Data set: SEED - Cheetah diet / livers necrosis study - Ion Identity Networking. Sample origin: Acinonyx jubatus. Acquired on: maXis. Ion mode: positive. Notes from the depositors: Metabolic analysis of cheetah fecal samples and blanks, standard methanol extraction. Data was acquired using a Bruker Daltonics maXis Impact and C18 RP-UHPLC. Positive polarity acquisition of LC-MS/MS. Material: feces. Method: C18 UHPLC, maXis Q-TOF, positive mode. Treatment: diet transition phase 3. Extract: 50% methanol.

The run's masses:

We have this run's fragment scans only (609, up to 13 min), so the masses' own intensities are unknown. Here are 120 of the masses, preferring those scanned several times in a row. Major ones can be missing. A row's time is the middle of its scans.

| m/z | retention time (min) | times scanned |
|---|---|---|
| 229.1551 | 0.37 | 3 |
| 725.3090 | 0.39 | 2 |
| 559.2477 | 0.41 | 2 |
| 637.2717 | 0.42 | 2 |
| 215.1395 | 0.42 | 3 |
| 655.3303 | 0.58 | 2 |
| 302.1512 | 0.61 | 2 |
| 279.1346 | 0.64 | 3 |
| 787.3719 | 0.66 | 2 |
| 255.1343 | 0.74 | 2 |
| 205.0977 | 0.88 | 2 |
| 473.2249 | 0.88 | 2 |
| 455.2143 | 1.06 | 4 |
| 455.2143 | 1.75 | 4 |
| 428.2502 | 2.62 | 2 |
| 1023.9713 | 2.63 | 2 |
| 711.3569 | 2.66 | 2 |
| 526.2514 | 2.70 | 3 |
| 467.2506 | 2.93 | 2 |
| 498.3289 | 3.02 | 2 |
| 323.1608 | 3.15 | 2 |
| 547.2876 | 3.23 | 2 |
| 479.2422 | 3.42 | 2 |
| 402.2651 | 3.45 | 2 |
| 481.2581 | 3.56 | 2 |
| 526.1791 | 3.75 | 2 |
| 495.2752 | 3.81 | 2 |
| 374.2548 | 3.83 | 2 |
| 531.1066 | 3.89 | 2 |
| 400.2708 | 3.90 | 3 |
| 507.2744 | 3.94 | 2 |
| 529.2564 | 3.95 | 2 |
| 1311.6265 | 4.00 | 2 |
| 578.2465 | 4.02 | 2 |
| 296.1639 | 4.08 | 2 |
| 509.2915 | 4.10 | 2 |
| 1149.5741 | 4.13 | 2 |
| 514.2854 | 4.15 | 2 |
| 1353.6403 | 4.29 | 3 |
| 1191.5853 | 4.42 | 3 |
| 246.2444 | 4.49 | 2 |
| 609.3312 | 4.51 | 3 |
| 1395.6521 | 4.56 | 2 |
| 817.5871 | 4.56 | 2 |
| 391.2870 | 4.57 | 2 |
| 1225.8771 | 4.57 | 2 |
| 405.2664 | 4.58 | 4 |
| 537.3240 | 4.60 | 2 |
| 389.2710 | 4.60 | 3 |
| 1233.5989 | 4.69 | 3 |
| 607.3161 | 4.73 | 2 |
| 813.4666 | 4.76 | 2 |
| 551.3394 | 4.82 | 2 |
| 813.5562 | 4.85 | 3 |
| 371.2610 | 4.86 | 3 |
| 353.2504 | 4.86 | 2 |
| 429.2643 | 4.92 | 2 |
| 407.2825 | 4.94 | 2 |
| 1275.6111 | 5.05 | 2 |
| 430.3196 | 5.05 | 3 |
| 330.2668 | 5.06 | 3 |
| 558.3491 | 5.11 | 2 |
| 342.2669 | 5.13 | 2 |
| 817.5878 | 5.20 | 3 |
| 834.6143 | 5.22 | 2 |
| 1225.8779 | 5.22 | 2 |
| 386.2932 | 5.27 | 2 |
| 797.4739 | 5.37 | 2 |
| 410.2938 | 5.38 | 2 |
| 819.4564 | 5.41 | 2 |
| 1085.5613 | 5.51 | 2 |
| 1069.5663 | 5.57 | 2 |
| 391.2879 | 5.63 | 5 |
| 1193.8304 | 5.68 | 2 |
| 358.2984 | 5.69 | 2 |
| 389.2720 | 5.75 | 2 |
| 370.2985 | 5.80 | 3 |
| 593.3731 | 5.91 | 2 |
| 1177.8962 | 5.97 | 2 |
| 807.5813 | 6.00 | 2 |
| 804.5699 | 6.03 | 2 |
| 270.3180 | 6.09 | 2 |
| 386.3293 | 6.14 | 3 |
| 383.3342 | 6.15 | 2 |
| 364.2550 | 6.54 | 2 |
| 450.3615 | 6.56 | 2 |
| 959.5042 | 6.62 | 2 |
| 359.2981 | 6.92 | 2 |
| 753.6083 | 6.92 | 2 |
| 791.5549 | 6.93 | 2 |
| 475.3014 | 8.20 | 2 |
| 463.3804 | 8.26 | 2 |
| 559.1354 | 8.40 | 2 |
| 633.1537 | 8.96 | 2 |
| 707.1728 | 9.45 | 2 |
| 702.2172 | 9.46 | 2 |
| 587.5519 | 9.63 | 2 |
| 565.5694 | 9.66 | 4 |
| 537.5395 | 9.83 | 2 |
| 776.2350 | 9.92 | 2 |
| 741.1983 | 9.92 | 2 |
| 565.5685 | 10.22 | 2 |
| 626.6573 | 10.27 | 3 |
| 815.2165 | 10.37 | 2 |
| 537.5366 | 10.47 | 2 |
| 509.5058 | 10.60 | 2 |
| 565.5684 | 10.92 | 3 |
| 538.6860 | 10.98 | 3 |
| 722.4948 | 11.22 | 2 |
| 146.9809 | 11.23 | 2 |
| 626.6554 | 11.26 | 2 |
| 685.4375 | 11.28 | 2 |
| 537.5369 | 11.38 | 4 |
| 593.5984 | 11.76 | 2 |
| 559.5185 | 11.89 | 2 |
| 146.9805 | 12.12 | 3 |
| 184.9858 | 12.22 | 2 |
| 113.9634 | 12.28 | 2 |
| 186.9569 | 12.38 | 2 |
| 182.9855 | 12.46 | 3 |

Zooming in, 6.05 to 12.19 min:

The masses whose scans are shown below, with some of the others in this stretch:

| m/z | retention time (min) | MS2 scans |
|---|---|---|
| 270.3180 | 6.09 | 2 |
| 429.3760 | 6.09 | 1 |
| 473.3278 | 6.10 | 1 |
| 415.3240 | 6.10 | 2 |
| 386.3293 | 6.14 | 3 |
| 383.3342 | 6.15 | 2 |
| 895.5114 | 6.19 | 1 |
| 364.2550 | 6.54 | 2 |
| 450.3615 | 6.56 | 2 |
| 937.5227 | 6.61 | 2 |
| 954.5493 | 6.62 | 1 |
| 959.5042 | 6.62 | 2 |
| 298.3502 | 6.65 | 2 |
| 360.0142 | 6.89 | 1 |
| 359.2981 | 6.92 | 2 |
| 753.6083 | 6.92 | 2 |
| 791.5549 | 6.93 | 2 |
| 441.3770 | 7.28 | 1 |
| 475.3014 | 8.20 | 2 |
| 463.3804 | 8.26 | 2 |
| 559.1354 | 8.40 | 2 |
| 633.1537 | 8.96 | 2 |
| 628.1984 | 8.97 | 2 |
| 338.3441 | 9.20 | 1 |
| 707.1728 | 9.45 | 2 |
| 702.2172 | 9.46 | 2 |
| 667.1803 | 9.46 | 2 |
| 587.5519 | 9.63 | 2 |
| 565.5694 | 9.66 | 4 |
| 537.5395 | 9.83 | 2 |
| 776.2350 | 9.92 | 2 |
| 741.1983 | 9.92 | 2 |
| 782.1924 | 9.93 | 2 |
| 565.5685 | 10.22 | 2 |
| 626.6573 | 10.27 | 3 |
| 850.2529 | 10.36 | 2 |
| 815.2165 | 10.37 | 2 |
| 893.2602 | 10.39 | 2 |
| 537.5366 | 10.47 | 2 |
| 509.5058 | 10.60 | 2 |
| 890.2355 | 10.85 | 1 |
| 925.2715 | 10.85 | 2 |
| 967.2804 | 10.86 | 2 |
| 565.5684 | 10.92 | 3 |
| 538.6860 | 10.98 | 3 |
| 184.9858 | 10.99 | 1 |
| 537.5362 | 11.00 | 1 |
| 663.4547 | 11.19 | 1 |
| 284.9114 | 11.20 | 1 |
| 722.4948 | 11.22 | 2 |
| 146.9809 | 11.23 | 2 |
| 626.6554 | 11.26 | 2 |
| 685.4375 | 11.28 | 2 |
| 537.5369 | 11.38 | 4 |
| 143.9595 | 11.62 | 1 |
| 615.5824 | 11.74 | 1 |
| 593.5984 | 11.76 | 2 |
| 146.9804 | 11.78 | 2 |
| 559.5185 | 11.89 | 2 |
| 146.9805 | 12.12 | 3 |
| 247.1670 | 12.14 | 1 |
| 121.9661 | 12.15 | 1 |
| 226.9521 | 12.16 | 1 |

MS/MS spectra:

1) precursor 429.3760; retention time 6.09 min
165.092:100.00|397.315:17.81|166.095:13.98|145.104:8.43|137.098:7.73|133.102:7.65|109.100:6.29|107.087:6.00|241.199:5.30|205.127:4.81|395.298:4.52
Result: Ion formula probably C29H49O2+.
Peak formulas, by exact mass: 107.087: C8H11+; 109.100: C8H13+; 133.102: C10H13+; 137.098: C9H13O+; 165.092: C10H13O2+

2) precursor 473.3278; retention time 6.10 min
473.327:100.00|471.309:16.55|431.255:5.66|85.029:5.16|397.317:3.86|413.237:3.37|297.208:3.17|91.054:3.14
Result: Ion formula probably C27H46NaO5+.

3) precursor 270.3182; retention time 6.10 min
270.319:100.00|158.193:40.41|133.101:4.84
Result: Composition C18H40N+; not identified further. A better scan would help confirm this.

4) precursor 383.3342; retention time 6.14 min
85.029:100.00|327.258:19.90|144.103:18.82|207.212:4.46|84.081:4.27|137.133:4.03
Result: Composition C27H43O+; not identified further. A better scan would help confirm this. Some main peaks are unassigned, so the spectrum may be mixed.

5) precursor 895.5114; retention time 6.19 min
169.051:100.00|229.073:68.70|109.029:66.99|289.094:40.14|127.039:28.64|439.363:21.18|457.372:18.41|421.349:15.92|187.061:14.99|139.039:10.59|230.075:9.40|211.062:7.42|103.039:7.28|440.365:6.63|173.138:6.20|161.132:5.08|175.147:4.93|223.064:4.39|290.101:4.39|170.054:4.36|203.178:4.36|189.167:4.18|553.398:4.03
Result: Ion C47H75O16+, likely [M+H]+ of C47H74O16; structure open. Class: Prenol lipids.
Peak formulas, by exact mass: 103.039: C4H7O3+; 109.029: C6H5O2+; 127.039: C6H7O3+; 139.039: C7H7O3+; 161.132: C12H17+; 169.051: C8H9O4+; 187.061: C8H11O5+; 211.062: C10H11O5+; 229.073: C10H13O6+; 289.094: C12H17O8+; 421.349: C30H45O+; 439.363: C30H47O2+; 457.372: C30H49O3+; 553.398: C28H57O10+

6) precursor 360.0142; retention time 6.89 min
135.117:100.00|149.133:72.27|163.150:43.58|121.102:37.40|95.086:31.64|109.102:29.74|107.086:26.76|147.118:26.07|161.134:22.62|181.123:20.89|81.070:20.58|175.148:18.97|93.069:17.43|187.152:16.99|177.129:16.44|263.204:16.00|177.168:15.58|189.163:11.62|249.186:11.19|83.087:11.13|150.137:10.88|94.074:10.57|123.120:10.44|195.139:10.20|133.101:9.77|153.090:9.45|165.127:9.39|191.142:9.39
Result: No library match. Formula: undetermined. Small ions: 149.133 C11H17+, 121.102 C9H13+, 109.102 C8H13+, 107.086 C8H11+, 83.087 C6H11+, 81.070 C6H9+.

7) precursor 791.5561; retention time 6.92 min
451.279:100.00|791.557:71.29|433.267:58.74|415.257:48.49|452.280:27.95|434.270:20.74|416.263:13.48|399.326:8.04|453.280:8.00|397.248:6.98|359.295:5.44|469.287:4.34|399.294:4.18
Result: Ion formula probably C48H80KO6+. This ion alone may not settle the call.

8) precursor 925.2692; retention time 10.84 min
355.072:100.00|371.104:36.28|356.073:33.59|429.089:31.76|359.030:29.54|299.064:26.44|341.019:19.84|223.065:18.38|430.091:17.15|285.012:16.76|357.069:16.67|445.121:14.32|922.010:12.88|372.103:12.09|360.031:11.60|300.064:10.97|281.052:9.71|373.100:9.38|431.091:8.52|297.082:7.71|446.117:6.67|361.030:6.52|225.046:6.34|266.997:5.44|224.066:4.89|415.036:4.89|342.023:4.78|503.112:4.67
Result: Reads as siloxane background ion.

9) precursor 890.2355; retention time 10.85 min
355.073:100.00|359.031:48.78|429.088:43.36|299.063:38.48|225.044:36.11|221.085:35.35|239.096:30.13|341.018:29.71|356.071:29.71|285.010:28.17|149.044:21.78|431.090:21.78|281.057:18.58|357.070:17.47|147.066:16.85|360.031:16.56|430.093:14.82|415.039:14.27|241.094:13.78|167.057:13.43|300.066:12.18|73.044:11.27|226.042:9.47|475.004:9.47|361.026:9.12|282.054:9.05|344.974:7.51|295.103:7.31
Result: Reads as siloxane background ion.

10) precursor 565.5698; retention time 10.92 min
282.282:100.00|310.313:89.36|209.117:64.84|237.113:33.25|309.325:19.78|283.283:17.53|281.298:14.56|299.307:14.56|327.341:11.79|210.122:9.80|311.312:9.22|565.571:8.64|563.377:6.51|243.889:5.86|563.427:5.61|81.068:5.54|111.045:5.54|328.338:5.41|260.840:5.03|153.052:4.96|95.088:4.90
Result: [M+H]+ of C36H72N2O2; probably N-[2-(hexadecanoylamino)ethyl]octadecanamide, CCCCCCCCCCCCCCCCCC(=O)NCCNC(=O)CCCCCCCCCCCCCCC or a near isomer. Class: Fatty Acyls.
Peak formulas, by exact mass: 111.045: C6H7O2+; 281.298: C18H37N2+; 282.282: C18H36NO+; 299.307: C18H39N2O+; 309.325: C20H41N2+; 310.313: C20H40NO+; 327.341: C20H43N2O+; 565.571: precursor

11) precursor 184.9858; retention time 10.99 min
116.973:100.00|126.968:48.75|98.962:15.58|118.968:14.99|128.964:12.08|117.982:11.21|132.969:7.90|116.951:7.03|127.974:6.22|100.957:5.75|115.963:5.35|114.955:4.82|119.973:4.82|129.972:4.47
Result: Reads as inorganic or metal-containing ion.

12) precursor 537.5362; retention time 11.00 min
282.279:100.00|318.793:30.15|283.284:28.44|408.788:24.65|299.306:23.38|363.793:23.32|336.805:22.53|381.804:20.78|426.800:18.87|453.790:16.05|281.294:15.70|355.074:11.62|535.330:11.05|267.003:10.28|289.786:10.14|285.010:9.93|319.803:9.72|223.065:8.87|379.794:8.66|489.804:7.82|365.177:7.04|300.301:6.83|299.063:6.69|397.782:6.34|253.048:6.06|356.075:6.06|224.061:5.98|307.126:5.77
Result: [M+H]+ of C34H68N2O2; probably N-[2-(hexadecanoylamino)ethyl]hexadecanamide, CCCCCCCCCCCCCCCC(=O)NCCNC(=O)CCCCCCCCCCCCCCC or a near isomer. Some main peaks are unassigned, so the spectrum may be mixed.

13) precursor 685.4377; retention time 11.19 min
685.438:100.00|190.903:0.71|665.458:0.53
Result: Ion formula probably C42H63NaO4P+. This ion alone may not settle the call.

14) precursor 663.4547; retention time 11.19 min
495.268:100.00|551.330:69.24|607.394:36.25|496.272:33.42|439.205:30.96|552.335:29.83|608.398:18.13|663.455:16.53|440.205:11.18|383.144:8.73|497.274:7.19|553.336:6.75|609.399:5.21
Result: Tris(2,4-di-tert-butylphenyl)phosphate, C42H63O4P, [M+H]+, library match (level 2). SMILES CC(C)(C)c1ccc(OP(=O)(Oc2ccc(C(C)(C)C)cc2C(C)(C)C)Oc2ccc(C(C)(C)C)cc2C(C)(C)C)c(C(C)(C)C)c1. Class: Organic acids and derivatives / Organic phosphoric acids and derivatives.
Peak formulas, by exact mass: 383.144: C22H24O4P+; 439.205: C26H32O4P+; 495.268: C30H40O4P+ loss of C12H24; 551.330: C34H48O4P+ loss of C8H16; 607.394: C38H56O4P+ loss of C4H8; 663.455: precursor

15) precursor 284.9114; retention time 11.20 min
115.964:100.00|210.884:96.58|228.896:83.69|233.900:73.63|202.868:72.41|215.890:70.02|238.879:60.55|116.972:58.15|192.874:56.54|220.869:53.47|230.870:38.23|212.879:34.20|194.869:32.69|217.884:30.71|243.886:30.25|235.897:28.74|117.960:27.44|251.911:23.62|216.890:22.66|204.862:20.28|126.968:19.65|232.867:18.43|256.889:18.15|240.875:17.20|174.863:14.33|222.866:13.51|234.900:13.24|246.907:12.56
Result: Reads as inorganic or metal-containing ion.

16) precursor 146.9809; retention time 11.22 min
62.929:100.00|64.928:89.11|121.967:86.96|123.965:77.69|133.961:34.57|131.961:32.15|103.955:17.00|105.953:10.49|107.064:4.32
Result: Reads as inorganic or metal-containing ion.

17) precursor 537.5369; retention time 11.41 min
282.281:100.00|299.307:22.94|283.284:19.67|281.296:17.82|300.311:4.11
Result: [M+H]+ of C34H68N2O2; a weak lead is N-[2-(hexadecanoylamino)ethyl]hexadecanamide, CCCCCCCCCCCCCCCC(=O)NCCNC(=O)CCCCCCCCCCCCCCC or something close to it. Class: Fatty Acyls.
Peak formulas, by exact mass: 281.296: C18H37N2+; 282.281: C18H36NO+; 299.307: C18H39N2O+

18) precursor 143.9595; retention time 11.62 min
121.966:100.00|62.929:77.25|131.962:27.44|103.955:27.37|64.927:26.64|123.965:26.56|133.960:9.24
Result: Reads as inorganic or metal-containing ion.

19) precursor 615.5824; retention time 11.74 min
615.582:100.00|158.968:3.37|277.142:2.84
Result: Reads as inorganic or metal-containing ion. A better scan would help confirm this.

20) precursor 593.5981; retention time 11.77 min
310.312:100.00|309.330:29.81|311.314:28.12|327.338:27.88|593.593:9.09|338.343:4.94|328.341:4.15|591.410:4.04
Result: [M+H]+ of C38H76N2O2; probably CCCCCCCCCCCCCCCCCC(=O)NCCNC(=O)CCCCCCCCCCCCCCCCC or a near isomer. Class: Fatty Acyls.
Peak formulas, by exact mass: 309.330: C20H41N2+; 310.312: C20H40NO+; 327.338: C20H43N2O+; 338.343: C22H44NO+

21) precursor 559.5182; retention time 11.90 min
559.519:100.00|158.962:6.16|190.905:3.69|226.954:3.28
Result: Reads as inorganic or metal-containing ion. A better scan would help confirm this.

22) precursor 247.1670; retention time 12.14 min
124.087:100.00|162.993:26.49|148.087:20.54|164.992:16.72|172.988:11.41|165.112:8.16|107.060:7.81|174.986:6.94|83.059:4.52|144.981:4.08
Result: Ion formula probably C12H19N6+. This ion alone may not settle the call.
Peak formulas, by exact mass: 83.059: C4H7N2+ loss of C8H12N4; 107.060: C6H7N2+ loss of C6H12N4; 124.087: C6H10N3+ loss of C6H9N3; 148.087: C8H10N3+ loss of C4H9N3

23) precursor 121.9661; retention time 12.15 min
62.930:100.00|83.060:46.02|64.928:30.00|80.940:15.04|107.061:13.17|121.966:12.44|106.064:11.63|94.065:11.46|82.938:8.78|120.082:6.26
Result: Reads as inorganic or metal-containing ion.

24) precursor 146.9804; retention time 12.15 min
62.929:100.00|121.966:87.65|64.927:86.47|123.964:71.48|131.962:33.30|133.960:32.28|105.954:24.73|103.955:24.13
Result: Reads as inorganic or metal-containing ion.

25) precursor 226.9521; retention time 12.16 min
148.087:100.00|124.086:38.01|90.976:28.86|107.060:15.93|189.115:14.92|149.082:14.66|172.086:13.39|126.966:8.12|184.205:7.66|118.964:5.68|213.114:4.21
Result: Reads as salt cluster ion. A better scan would help confirm this.

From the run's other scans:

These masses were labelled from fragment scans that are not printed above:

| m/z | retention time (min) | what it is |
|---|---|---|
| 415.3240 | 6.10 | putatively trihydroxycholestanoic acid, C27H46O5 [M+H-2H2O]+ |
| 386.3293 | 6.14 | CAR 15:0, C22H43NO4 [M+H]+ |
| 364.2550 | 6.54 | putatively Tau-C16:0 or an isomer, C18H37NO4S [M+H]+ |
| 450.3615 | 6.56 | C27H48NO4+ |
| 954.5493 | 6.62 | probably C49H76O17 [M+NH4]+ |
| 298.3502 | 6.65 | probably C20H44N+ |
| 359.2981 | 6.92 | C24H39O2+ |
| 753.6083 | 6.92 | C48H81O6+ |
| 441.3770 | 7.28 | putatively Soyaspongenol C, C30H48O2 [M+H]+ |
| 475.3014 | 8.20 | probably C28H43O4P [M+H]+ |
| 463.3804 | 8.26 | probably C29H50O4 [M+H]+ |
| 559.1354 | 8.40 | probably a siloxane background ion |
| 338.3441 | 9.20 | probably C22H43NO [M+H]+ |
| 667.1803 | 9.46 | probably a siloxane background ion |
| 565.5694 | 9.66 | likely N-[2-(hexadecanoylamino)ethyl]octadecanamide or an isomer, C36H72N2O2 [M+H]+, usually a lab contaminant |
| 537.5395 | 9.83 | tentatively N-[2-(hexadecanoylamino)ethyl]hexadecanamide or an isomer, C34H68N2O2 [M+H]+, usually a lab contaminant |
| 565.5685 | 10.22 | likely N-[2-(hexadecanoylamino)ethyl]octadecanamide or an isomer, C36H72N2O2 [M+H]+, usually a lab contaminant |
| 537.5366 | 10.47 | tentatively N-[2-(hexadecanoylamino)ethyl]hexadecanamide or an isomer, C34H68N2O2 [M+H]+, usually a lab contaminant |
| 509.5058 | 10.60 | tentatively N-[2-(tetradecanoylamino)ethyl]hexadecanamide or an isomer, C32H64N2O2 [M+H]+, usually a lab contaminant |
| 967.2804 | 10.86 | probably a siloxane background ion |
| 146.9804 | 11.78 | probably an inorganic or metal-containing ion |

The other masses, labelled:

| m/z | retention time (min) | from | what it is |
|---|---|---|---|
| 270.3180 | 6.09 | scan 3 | probably C18H40N+ |
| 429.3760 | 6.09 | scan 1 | tentatively C29H49O2+ |
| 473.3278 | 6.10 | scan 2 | tentatively C27H46NaO5+ |
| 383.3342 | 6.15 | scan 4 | probably C27H43O+ (the spectrum may be mixed) |
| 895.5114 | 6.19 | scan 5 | probably C47H74O16 [M+H]+ |
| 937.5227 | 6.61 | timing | probably [M+H]+ of the molecule that gives 954.5493 (C49H76O17) |
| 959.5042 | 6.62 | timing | probably [M+Na]+ of the molecule that gives 954.5493 (C49H76O17) |
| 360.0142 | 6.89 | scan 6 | unknown |
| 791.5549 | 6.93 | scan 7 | tentatively C48H80KO6+ |
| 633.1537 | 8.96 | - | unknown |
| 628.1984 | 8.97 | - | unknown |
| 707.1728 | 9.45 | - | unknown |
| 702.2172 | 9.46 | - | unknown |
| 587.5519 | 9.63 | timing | probably [M+Na]+ of the molecule that gives 565.5694 (likely N-[2-(hexadecanoylamino)ethyl]octadecanamide or an isomer), usually a lab contaminant |
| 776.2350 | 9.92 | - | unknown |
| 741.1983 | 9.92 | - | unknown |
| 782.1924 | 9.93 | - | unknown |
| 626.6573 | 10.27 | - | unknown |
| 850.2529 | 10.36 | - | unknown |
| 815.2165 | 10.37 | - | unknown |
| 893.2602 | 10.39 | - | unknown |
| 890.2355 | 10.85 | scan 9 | probably a siloxane background ion |
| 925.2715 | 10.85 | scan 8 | probably a siloxane background ion |
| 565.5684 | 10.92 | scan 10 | likely N-[2-(hexadecanoylamino)ethyl]octadecanamide or an isomer, C36H72N2O2 [M+H]+, usually a lab contaminant |
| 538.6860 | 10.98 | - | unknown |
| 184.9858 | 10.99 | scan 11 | probably an inorganic or metal-containing ion |
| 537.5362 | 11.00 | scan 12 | likely N-[2-(hexadecanoylamino)ethyl]hexadecanamide or an isomer, C34H68N2O2 [M+H]+ (the spectrum may be mixed), usually a lab contaminant |
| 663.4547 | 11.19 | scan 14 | putatively Tris(2,4-di-tert-butylphenyl)phosphate, C42H63O4P [M+H]+, usually a lab contaminant |
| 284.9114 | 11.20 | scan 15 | probably an inorganic or metal-containing ion |
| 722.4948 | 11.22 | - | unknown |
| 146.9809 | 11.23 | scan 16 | probably an inorganic or metal-containing ion |
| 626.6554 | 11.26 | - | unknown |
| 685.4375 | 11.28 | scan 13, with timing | probably [M+Na]+ of the molecule that gives 663.4547 (putatively Tris(2,4-di-tert-butylphenyl)phosphate), usually a lab contaminant |
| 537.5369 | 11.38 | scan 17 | tentatively N-[2-(hexadecanoylamino)ethyl]hexadecanamide or an isomer, C34H68N2O2 [M+H]+, usually a lab contaminant |
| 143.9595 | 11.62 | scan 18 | probably an inorganic or metal-containing ion |
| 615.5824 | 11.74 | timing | probably [M+Na]+ of the molecule that gives 593.5984 (C38H76N2O2), usually a lab contaminant |
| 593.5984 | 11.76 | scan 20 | likely CCCCCCCCCCCCCCCCCC(=O)NCCNC(=O)CCCCCCCCCCCCCCCCC or an isomer, C38H76N2O2 [M+H]+, usually a lab contaminant |
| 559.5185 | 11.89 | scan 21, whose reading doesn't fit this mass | unknown |
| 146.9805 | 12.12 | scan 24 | probably an inorganic or metal-containing ion |
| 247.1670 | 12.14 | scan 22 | tentatively C12H19N6+ |
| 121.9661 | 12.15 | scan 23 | probably an inorganic or metal-containing ion |
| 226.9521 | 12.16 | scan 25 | probably a salt cluster ion |

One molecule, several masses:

- At 6.62 min, 3 masses probably come from one molecule, C49H76O17: 954.5493 [M+NH4]+, 937.5227 [M+H]+ and 959.5042 [M+Na]+.
- At 9.66 min, 2 masses probably come from one molecule, likely N-[2-(hexadecanoylamino)ethyl]octadecanamide or an isomer (C36H72N2O2), usually a lab contaminant: 565.5694 [M+H]+ and 587.5519 [M+Na]+.
- At 11.19 min, 2 masses probably come from one molecule, putatively Tris(2,4-di-tert-butylphenyl)phosphate (C42H63O4P), usually a lab contaminant: 663.4547 [M+H]+ and 685.4375 [M+Na]+.
- At 11.76 min, 2 masses probably come from one molecule, likely CCCCCCCCCCCCCCCCCC(=O)NCCNC(=O)CCCCCCCCCCCCCCCCC or an isomer (C38H76N2O2), usually a lab contaminant: 593.5984 [M+H]+ and 615.5824 [M+Na]+.